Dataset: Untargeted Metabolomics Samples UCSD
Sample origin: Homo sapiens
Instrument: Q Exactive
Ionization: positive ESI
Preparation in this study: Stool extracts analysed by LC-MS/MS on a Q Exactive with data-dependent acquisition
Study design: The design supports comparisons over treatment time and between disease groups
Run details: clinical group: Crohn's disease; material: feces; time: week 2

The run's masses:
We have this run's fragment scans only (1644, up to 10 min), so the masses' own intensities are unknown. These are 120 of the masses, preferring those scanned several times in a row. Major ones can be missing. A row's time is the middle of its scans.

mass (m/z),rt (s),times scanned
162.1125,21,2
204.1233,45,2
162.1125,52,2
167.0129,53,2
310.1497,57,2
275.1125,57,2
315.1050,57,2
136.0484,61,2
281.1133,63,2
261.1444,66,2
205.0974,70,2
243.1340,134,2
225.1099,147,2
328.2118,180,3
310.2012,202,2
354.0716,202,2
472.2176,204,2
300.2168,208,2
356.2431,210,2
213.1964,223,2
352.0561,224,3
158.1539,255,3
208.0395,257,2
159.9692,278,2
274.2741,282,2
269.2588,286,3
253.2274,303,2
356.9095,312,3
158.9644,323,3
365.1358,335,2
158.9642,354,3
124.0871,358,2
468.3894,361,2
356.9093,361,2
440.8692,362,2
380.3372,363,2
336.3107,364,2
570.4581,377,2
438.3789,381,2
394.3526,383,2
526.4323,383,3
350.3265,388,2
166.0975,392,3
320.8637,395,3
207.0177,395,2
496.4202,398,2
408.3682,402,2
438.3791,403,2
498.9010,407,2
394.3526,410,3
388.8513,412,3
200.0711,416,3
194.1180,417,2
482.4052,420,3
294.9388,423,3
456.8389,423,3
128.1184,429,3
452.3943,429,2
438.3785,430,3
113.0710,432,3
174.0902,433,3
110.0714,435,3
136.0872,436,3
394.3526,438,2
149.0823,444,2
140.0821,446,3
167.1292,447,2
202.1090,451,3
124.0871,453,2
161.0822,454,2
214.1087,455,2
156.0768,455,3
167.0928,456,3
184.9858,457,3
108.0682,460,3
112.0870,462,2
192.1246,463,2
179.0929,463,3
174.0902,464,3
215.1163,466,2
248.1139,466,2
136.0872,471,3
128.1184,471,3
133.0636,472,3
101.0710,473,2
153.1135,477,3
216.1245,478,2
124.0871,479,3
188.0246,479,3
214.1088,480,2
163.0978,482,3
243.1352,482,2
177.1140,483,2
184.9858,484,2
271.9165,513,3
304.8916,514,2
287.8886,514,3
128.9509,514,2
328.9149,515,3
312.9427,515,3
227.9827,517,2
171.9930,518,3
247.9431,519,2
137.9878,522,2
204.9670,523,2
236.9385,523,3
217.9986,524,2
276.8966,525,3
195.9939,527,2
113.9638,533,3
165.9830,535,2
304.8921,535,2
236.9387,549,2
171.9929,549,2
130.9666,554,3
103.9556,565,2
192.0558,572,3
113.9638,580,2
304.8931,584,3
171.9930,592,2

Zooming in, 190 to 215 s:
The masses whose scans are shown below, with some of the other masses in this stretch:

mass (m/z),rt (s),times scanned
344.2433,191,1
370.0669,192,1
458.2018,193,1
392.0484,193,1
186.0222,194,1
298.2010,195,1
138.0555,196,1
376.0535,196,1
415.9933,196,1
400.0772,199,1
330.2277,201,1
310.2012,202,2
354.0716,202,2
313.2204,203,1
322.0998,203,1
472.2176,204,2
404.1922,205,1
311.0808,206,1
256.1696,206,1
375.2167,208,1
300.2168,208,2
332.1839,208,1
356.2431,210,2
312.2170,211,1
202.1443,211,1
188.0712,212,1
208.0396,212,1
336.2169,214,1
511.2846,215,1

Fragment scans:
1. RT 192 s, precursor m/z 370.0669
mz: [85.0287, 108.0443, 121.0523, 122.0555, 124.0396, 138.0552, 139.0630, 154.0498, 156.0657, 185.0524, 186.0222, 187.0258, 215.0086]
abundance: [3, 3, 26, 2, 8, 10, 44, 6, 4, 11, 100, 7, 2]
[M+H]+ of C15H13F2N3O4S; best candidate, uncertain: COc1c(CS(=O)c2nc3ccc(OC(F)F)cc3[nH]2)[nH]ccc1=O. Likely class: Benzimidazoles.
Ranked candidates for C15H13F2N3O4S [M+H]+:
- COc1c(CS(=O)c2nc3ccc(OC(F)F)cc3[nH]2)[nH]ccc1=O, p=0.61
- COc1ccnc(CS(=O)c2nc3ccc(OC(F)F)cc3[nH]2)c1O (in silico), p=0.04
- other, p=0.35
Peak formulas, by exact mass:
- 121.0523: C7H7NO+•
- 138.0552: C7H8NO2+
- 139.0630: C7H9NO2+•
- 185.0524: C8H7F2N2O+
- 186.0222: C7H8NO3S+

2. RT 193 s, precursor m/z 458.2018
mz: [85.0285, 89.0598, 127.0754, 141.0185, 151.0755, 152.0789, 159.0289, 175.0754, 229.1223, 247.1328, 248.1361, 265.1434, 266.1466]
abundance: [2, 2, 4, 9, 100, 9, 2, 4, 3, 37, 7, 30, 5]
Ion C21H32NO10+, likely [M+NH4]+ of C21H28O10; structure open. Likely class: Organooxygen compounds.
Ranked candidates for C21H28O10 [M+NH4]+:
- gamma-CEHC glucuronide, Cc1c(OC2OC(C(=O)O)C(O)C(O)C2O)cc2c(c1C)OC(C)(CCC(=O)O)CC2, p=0.45
- other, p=0.55
Peak formulas, by exact mass:
- 127.0754: C7H11O2+
- 141.0185: C6H5O4+
- 151.0755: C9H11O2+
- 175.0754: C11H11O2+
- 247.1328: C15H19O3+
- 265.1434: C15H21O4+

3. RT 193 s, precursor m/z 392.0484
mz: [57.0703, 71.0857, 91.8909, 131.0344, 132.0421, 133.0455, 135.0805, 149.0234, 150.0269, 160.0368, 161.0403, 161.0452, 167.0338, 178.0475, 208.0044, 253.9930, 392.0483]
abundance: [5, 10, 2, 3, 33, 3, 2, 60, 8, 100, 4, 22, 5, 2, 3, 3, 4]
Elutes with scan 1, and the two masses fit one molecule, C15H13F2N3O4S, as [M+H]+ there and [M+Na]+ here. The ion is then C15H13F2N3NaO4S+.
Ranked candidates for C15H13F2N3O4S [M+Na]+:
- COc1c(CS(=O)c2nc3ccc(OC(F)F)cc3[nH]2)[nH]ccc1=O, p=0.40
- other, p=0.60
Peak formulas, by exact mass:
- 57.0703: C4H9+
- 71.0857: C5H11+
- 132.0421: C6H7NNaO+
- 160.0368: C7H7NNaO2+
- 392.0483: C15H13F2N3NaO4S+ precursor

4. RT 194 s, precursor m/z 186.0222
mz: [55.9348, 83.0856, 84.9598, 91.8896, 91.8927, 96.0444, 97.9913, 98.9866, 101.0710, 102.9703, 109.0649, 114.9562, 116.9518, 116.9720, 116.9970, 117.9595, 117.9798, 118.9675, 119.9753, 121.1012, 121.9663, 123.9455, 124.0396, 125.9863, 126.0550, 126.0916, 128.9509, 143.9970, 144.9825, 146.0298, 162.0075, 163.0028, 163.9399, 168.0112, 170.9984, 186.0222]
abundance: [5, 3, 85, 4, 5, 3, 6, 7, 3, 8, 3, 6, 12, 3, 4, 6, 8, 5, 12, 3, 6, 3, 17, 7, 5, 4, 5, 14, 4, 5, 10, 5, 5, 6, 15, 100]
Small ions: 126.0550 C6H8NO2+, 124.0396 C6H6NO2+.

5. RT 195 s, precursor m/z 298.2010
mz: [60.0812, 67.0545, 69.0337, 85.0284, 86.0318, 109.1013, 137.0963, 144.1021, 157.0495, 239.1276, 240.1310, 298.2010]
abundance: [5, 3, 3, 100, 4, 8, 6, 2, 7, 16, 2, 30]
Fragments are those of a acylcarnitine. Mass fits CAR 9:2, C16H27NO4, as [M+H]+.
Peak formulas, by exact mass:
- 60.0812: C3H10N+
- 85.0284: C4H5O2+
- 109.1013: C8H13+
- 137.0963: C9H13O+
- 157.0495: C7H9O4+
- 239.1276: C13H19O4+ (loss of C3H9N)
- 298.2010: C16H28NO4+ precursor

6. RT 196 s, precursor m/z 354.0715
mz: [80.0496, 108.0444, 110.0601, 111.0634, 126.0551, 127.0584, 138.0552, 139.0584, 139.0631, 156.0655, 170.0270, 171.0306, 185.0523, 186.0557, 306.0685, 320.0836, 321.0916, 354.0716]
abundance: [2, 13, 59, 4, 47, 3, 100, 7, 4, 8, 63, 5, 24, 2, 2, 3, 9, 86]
C15H13F2N3O3S, seen as [M+H]+. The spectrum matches 4'-O-Demethyl pantoprazole sulfide, c1(SCc2[nH]ccc(=O)c2OC)nc2ccc(OC(F)F)cc2[nH]1 (MSI level 2).
Peak formulas, by exact mass:
- 80.0496: C5H6N+
- 108.0444: C6H6NO+
- 110.0601: C6H8NO+
- 126.0551: C6H8NO2+
- 138.0552: C7H8NO2+
- 170.0270: C7H8NO2S+
- 185.0523: C8H7F2N2O+
- 306.0685: C14H10F2N3O3+ (loss of CH4S)
- 320.0836: C15H12F2N3O3+ (loss of H2S)
- 354.0716: C15H14F2N3O3S+ precursor

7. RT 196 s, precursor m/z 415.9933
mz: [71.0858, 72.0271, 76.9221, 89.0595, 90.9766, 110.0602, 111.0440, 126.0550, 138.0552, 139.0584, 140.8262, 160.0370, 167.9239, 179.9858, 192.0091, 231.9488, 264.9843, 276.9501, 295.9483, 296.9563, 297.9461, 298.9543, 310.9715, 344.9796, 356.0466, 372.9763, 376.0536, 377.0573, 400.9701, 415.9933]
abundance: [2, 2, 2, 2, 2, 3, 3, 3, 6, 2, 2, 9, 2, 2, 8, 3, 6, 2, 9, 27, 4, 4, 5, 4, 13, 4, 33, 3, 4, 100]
Small ions: 138.0552 C7H8NO2+, 126.0550 C6H8NO2+, 111.0440 C6H7O2+, 110.0602 C6H8NO+, 89.0595 C4H9O2+, 71.0858 C5H11+.

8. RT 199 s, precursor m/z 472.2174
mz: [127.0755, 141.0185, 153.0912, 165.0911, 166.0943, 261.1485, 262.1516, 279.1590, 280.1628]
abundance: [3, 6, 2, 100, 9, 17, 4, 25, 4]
[M+NH4]+ of C22H30O10; probably alpha-CEHC glucuronide, Cc1c(C)c2c(c(C)c1OC1OC(C(=O)O)C(O)C(O)C1O)CCC(C)(CCC(=O)O)O2 or a near isomer. Likely class: Organooxygen compounds.
Ranked candidates for C22H30O10 [M+NH4]+:
- alpha-CEHC glucuronide, Cc1c(C)c2c(c(C)c1OC1OC(C(=O)O)C(O)C(O)C1O)CCC(C)(CCC(=O)O)O2, p=0.36
- other, p=0.64
Peak formulas, by exact mass:
- 141.0185: C6H5O4+
- 165.0911: C10H13O2+
- 261.1485: C16H21O3+
- 279.1590: C16H23O4+

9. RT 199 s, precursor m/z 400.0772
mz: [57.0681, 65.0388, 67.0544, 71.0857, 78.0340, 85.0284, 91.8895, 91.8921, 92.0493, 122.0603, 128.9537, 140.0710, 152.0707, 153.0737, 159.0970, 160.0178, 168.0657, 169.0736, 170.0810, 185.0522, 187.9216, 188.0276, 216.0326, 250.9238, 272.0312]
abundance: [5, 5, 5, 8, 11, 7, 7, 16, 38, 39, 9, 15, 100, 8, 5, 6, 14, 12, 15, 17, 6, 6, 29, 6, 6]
Likely COc1ccnc(CS(=O)(=O)c2nc3ccc(OC(F)F)cc3[nH]2)c1OC (C16H15F2N3O5S, [M+H]+). Likely class: Benzimidazoles.
Ranked candidates for C16H15F2N3O5S [M+H]+:
- COc1ccnc(CS(=O)(=O)c2nc3ccc(OC(F)F)cc3[nH]2)c1OC, p=0.77
- COc1cc[n+]([O-])c(CS(=O)c2nc3ccc(OC(F)F)cc3[nH]2)c1OC, p=0.03
- other, p=0.20
Peak formulas, by exact mass:
- 67.0544: C5H7+
- 71.0857: C5H11+
- 78.0340: C5H4N+
- 85.0284: C4H5O2+
- 92.0493: C6H6N+
- 152.0707: C8H10NO2+
- 185.0522: C8H7F2N2O+
- 216.0326: C8H10NO4S+

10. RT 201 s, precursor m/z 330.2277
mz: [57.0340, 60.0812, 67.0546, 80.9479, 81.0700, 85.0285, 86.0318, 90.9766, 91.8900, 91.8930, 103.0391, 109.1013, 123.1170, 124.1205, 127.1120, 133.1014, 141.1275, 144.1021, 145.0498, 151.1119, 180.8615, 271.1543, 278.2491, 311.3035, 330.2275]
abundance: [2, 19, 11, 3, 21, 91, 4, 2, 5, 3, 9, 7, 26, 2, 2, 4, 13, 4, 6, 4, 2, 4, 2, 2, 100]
Lipid: CAR 10:1;O (C17H31NO5, [M+H]+).
Peak formulas, by exact mass:
- 60.0812: C3H10N+
- 67.0546: C5H7+
- 81.0700: C6H9+
- 85.0285: C4H5O2+
- 103.0391: C4H7O3+
- 109.1013: C8H13+
- 123.1170: C9H15+
- 141.1275: C9H17O+
- 144.1021: C7H14NO2+
- 145.0498: C6H9O4+
- 151.1119: C10H15O+
- 271.1543: C14H23O5+ (loss of C3H9N)
- 330.2275: C17H32NO5+ precursor

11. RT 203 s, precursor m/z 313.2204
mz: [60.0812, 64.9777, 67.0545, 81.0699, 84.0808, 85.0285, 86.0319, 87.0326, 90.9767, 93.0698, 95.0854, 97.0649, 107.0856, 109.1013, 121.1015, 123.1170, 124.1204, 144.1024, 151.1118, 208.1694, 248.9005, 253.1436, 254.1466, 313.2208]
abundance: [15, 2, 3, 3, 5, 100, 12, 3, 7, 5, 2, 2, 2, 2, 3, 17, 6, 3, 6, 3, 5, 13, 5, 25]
Tentative composition C17H30NO4+. The selected precursor is its M+1 isotope peak.

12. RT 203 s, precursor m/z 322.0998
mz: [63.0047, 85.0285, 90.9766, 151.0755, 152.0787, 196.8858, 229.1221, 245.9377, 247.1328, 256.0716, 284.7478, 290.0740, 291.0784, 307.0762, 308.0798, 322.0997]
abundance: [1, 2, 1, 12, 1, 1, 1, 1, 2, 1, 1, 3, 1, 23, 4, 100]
Tentative formulas, best first: C19H17NO2P+, score 0.37. Mass differences fit CH4O to 290.0740. Small ions: 85.0285 C4H5O2+.

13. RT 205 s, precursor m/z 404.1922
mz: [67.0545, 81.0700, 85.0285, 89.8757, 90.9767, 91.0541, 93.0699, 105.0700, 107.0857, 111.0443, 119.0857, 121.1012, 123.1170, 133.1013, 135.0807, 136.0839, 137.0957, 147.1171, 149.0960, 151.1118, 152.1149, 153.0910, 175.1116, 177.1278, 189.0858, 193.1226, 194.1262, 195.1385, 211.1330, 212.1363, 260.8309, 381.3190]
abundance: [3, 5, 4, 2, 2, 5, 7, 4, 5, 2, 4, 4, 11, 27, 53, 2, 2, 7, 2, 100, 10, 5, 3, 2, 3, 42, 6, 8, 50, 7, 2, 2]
Tentative composition C18H30NO9+.
Peak formulas, by exact mass:
- 81.0700: C6H9+
- 85.0285: C4H5O2+
- 91.0541: C7H7+
- 93.0699: C7H9+
- 105.0700: C8H9+
- 107.0857: C8H11+
- 121.1012: C9H13+
- 123.1170: C9H15+
- 133.1013: C10H13+
- 135.0807: C9H11O+
- 147.1171: C11H15+
- 151.1118: C10H15O+
- 153.0910: C9H13O2+
- 193.1226: C12H17O2+
- 195.1385: C12H19O2+
- 211.1330: C12H19O3+

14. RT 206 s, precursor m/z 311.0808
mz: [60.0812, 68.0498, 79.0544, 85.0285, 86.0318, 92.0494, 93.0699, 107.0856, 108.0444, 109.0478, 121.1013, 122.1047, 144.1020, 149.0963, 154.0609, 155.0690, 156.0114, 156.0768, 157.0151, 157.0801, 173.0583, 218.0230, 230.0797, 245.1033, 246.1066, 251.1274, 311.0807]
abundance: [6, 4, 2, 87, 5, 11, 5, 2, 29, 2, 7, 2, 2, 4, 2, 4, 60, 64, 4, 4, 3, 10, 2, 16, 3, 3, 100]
[M+H]+ of C12H14N4O4S; best candidate, uncertain: Sulfadimethoxine, COc1cc(NS(=O)(=O)c2ccc(N)cc2)nc(OC)n1. Likely class: Benzene and substituted derivatives.
Ranked candidates for C12H14N4O4S [M+H]+:
- Sulfadimethoxine, COc1cc(NS(=O)(=O)c2ccc(N)cc2)nc(OC)n1, p=0.59
- sulphamoprine, COc1cc(OC)nc(NS(=O)(=O)c2ccc(N)cc2)n1, p=0.15
- Sulfadoxine, COc1ncnc(NS(=O)(=O)c2ccc(N)cc2)c1OC, p=0.10
- other, p=0.16
Peak formulas, by exact mass:
- 60.0812: C3H10N+
- 68.0498: C4H6N+
- 85.0285: C4H5O2+
- 92.0494: C6H6N+
- 93.0699: C7H9+
- 108.0444: C6H6NO+
- 121.1013: C9H13+
- 149.0963: C10H13O+
- 156.0114: C6H6NO2S+
- 156.0768: C6H10N3O2+
- 218.0230: C6H8N3O4S+ (loss of C6H7N)
- 245.1033: C12H13N4O2+ (loss of H2O2S)
- 311.0807: C12H15N4O4S+ precursor

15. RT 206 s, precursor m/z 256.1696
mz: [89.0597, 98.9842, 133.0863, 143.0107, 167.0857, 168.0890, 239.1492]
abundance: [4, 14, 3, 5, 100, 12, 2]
Composition C17H22NO+; not identified further. Likely class: Benzene and substituted derivatives.
Peak formulas, by exact mass:
- 167.0857: C13H11+ (loss of C4H11NO)

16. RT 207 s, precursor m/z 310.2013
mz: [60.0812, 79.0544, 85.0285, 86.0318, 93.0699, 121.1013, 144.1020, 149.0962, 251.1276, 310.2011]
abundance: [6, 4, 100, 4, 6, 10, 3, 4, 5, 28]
CAR 10:3, C17H27NO4, [M+H]+; acylcarnitine by its class-specific fragments.
Peak formulas, by exact mass:
- 60.0812: C3H10N+
- 79.0544: C6H7+
- 85.0285: C4H5O2+
- 93.0699: C7H9+
- 121.1013: C9H13+
- 149.0962: C10H13O+
- 251.1276: C14H19O4+ (loss of C3H9N)
- 310.2011: C17H28NO4+ precursor

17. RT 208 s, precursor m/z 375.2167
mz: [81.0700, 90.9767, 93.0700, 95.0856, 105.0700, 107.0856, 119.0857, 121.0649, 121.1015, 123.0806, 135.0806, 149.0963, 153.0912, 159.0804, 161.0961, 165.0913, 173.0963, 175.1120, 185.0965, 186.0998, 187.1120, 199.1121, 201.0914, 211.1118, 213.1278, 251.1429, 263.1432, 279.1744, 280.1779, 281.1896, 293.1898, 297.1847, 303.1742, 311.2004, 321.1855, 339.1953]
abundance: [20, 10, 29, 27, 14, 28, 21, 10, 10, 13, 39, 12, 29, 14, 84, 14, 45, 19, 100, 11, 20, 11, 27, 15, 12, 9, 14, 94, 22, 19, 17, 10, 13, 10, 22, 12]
Ion C22H31O5+, likely [M+H]+ of C22H30O5; structure open. Likely class: Steroids and steroid derivatives.
Ranked candidates for C22H30O5 [M+H]+:
- CC1CC2C(C(=O)CC3(C)C2CCC3(O)C(O)CO)C2(C)C=CC(=O)C=C12, p=0.25
- CC1=CC(=O)C=C2CCC3C(C(O)CC4(C)C3CCC4(O)C(=O)CO)C12C, p=0.06
- other, p=0.69
Peak formulas, by exact mass:
- 81.0700: C6H9+
- 93.0700: C7H9+
- 95.0856: C7H11+
- 105.0700: C8H9+
- 107.0856: C8H11+
- 119.0857: C9H11+
- 121.0649: C8H9O+
- 121.1015: C9H13+
- 123.0806: C8H11O+
- 135.0806: C9H11O+
- 149.0963: C10H13O+
- 153.0912: C9H13O2+
- 159.0804: C11H11O+
- 161.0961: C11H13O+
- 165.0913: C10H13O2+
- 173.0963: C12H13O+
- 175.1120: C12H15O+
- 185.0965: C13H13O+
- 187.1120: C13H15O+
- 199.1121: C14H15O+
- 201.0914: C13H13O2+
- 211.1118: C15H15O+
- 213.1278: C15H17O+
- 263.1432: C19H19O+
- 279.1744: C20H23O+
- 281.1896: C20H25O+ (loss of C2H6O4)
- 293.1898: C21H25O+
- 297.1847: C20H25O2+ (loss of C2H6O3)
- 303.1742: C22H23O+
- 311.2004: C21H27O2+ (loss of CH2O2 + H2O)
- 321.1855: C22H25O2+ (loss of 3 H2O)
- 339.1953: C22H27O3+ (loss of 2 H2O)

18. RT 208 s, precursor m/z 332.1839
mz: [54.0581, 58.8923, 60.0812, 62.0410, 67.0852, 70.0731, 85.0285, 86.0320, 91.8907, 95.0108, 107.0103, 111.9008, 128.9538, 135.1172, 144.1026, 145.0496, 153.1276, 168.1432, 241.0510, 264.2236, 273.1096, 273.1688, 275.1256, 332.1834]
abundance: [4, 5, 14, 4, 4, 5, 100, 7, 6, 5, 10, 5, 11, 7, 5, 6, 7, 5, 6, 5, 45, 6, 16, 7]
A weak lead: CAR 10:3, C17H27NO4, [M+Na]+. Another ion of the same compound would help confirm this.
Peak formulas, by exact mass:
- 60.0812: C3H10N+
- 85.0285: C4H5O2+
- 95.0108: C3H4NaO2+
- 107.0103: C4H4NaO2+
- 135.1172: C10H15+
- 144.1026: C7H14NO2+
- 145.0496: C6H9O4+
- 153.1276: C10H17O+
- 273.1096: C14H18NaO4+ (loss of C3H9N)
- 275.1256: C14H20NaO4+ (loss of C3H7N)
- 332.1834: C17H27NNaO4+ precursor

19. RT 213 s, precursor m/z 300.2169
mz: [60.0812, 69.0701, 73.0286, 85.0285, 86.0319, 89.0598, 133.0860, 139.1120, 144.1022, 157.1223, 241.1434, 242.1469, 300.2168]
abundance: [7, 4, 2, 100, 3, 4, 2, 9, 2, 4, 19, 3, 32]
Level 3: CAR 9:1 | C16H29NO4 | [M+H]+.
Peak formulas, by exact mass:
- 60.0812: C3H10N+
- 69.0701: C5H9+
- 85.0285: C4H5O2+
- 139.1120: C9H15O+
- 157.1223: C9H17O2+
- 241.1434: C13H21O4+ (loss of C3H9N)
- 300.2168: C16H30NO4+ precursor

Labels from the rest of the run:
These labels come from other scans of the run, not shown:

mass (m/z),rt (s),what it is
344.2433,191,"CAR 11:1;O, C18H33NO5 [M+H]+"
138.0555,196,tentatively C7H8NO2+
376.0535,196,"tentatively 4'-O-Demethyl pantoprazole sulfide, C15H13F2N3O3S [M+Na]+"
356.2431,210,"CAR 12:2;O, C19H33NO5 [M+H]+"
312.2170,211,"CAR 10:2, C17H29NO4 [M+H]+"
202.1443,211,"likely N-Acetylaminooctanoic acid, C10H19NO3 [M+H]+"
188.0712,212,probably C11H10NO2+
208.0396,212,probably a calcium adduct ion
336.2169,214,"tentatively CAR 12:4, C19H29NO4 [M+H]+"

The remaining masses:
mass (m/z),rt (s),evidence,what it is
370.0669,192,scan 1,"tentatively COc1c(CS(=O)c2nc3ccc(OC(F)F)cc3[nH]2)[nH]ccc1=O, C15H13F2N3O4S [M+H]+"
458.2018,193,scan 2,probably C21H28O10 [M+NH4]+
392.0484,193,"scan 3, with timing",probably [M+Na]+ of the molecule that gives 370.0669 (C15H13F2N3O4S)
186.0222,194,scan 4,no label
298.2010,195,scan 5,"CAR 9:2, C16H27NO4 [M+H]+"
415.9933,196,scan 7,no label
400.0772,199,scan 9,"likely COc1ccnc(CS(=O)(=O)c2nc3ccc(OC(F)F)cc3[nH]2)c1OC, C16H15F2N3O5S [M+H]+"
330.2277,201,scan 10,"CAR 10:1;O, C17H31NO5 [M+H]+"
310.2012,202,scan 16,"CAR 10:3, C17H27NO4 [M+H]+"
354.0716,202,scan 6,"putatively 4'-O-Demethyl pantoprazole sulfide, C15H13F2N3O3S [M+H]+"
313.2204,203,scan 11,perhaps an isotope peak of C17H30NO4+
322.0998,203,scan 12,no label
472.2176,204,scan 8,"likely alpha-CEHC glucuronide or an isomer, C22H30O10 [M+NH4]+"
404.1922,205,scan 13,tentatively C18H30NO9+
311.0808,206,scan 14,"tentatively Sulfadimethoxine, C12H14N4O4S [M+H]+, often an added standard"
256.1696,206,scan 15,C17H22NO+
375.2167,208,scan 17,probably C22H30O5 [M+H]+
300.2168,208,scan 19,"CAR 9:1, C16H29NO4 [M+H]+"
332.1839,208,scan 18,"tentatively CAR 10:3, C17H27NO4 [M+Na]+"
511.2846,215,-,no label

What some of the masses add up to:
- At 192 s, 2 masses probably come from one molecule, tentatively COc1c(CS(=O)c2nc3ccc(OC(F)F)cc3[nH]2)[nH]ccc1=O (C15H13F2N3O4S): 370.0669 [M+H]+ and 392.0484 [M+Na]+.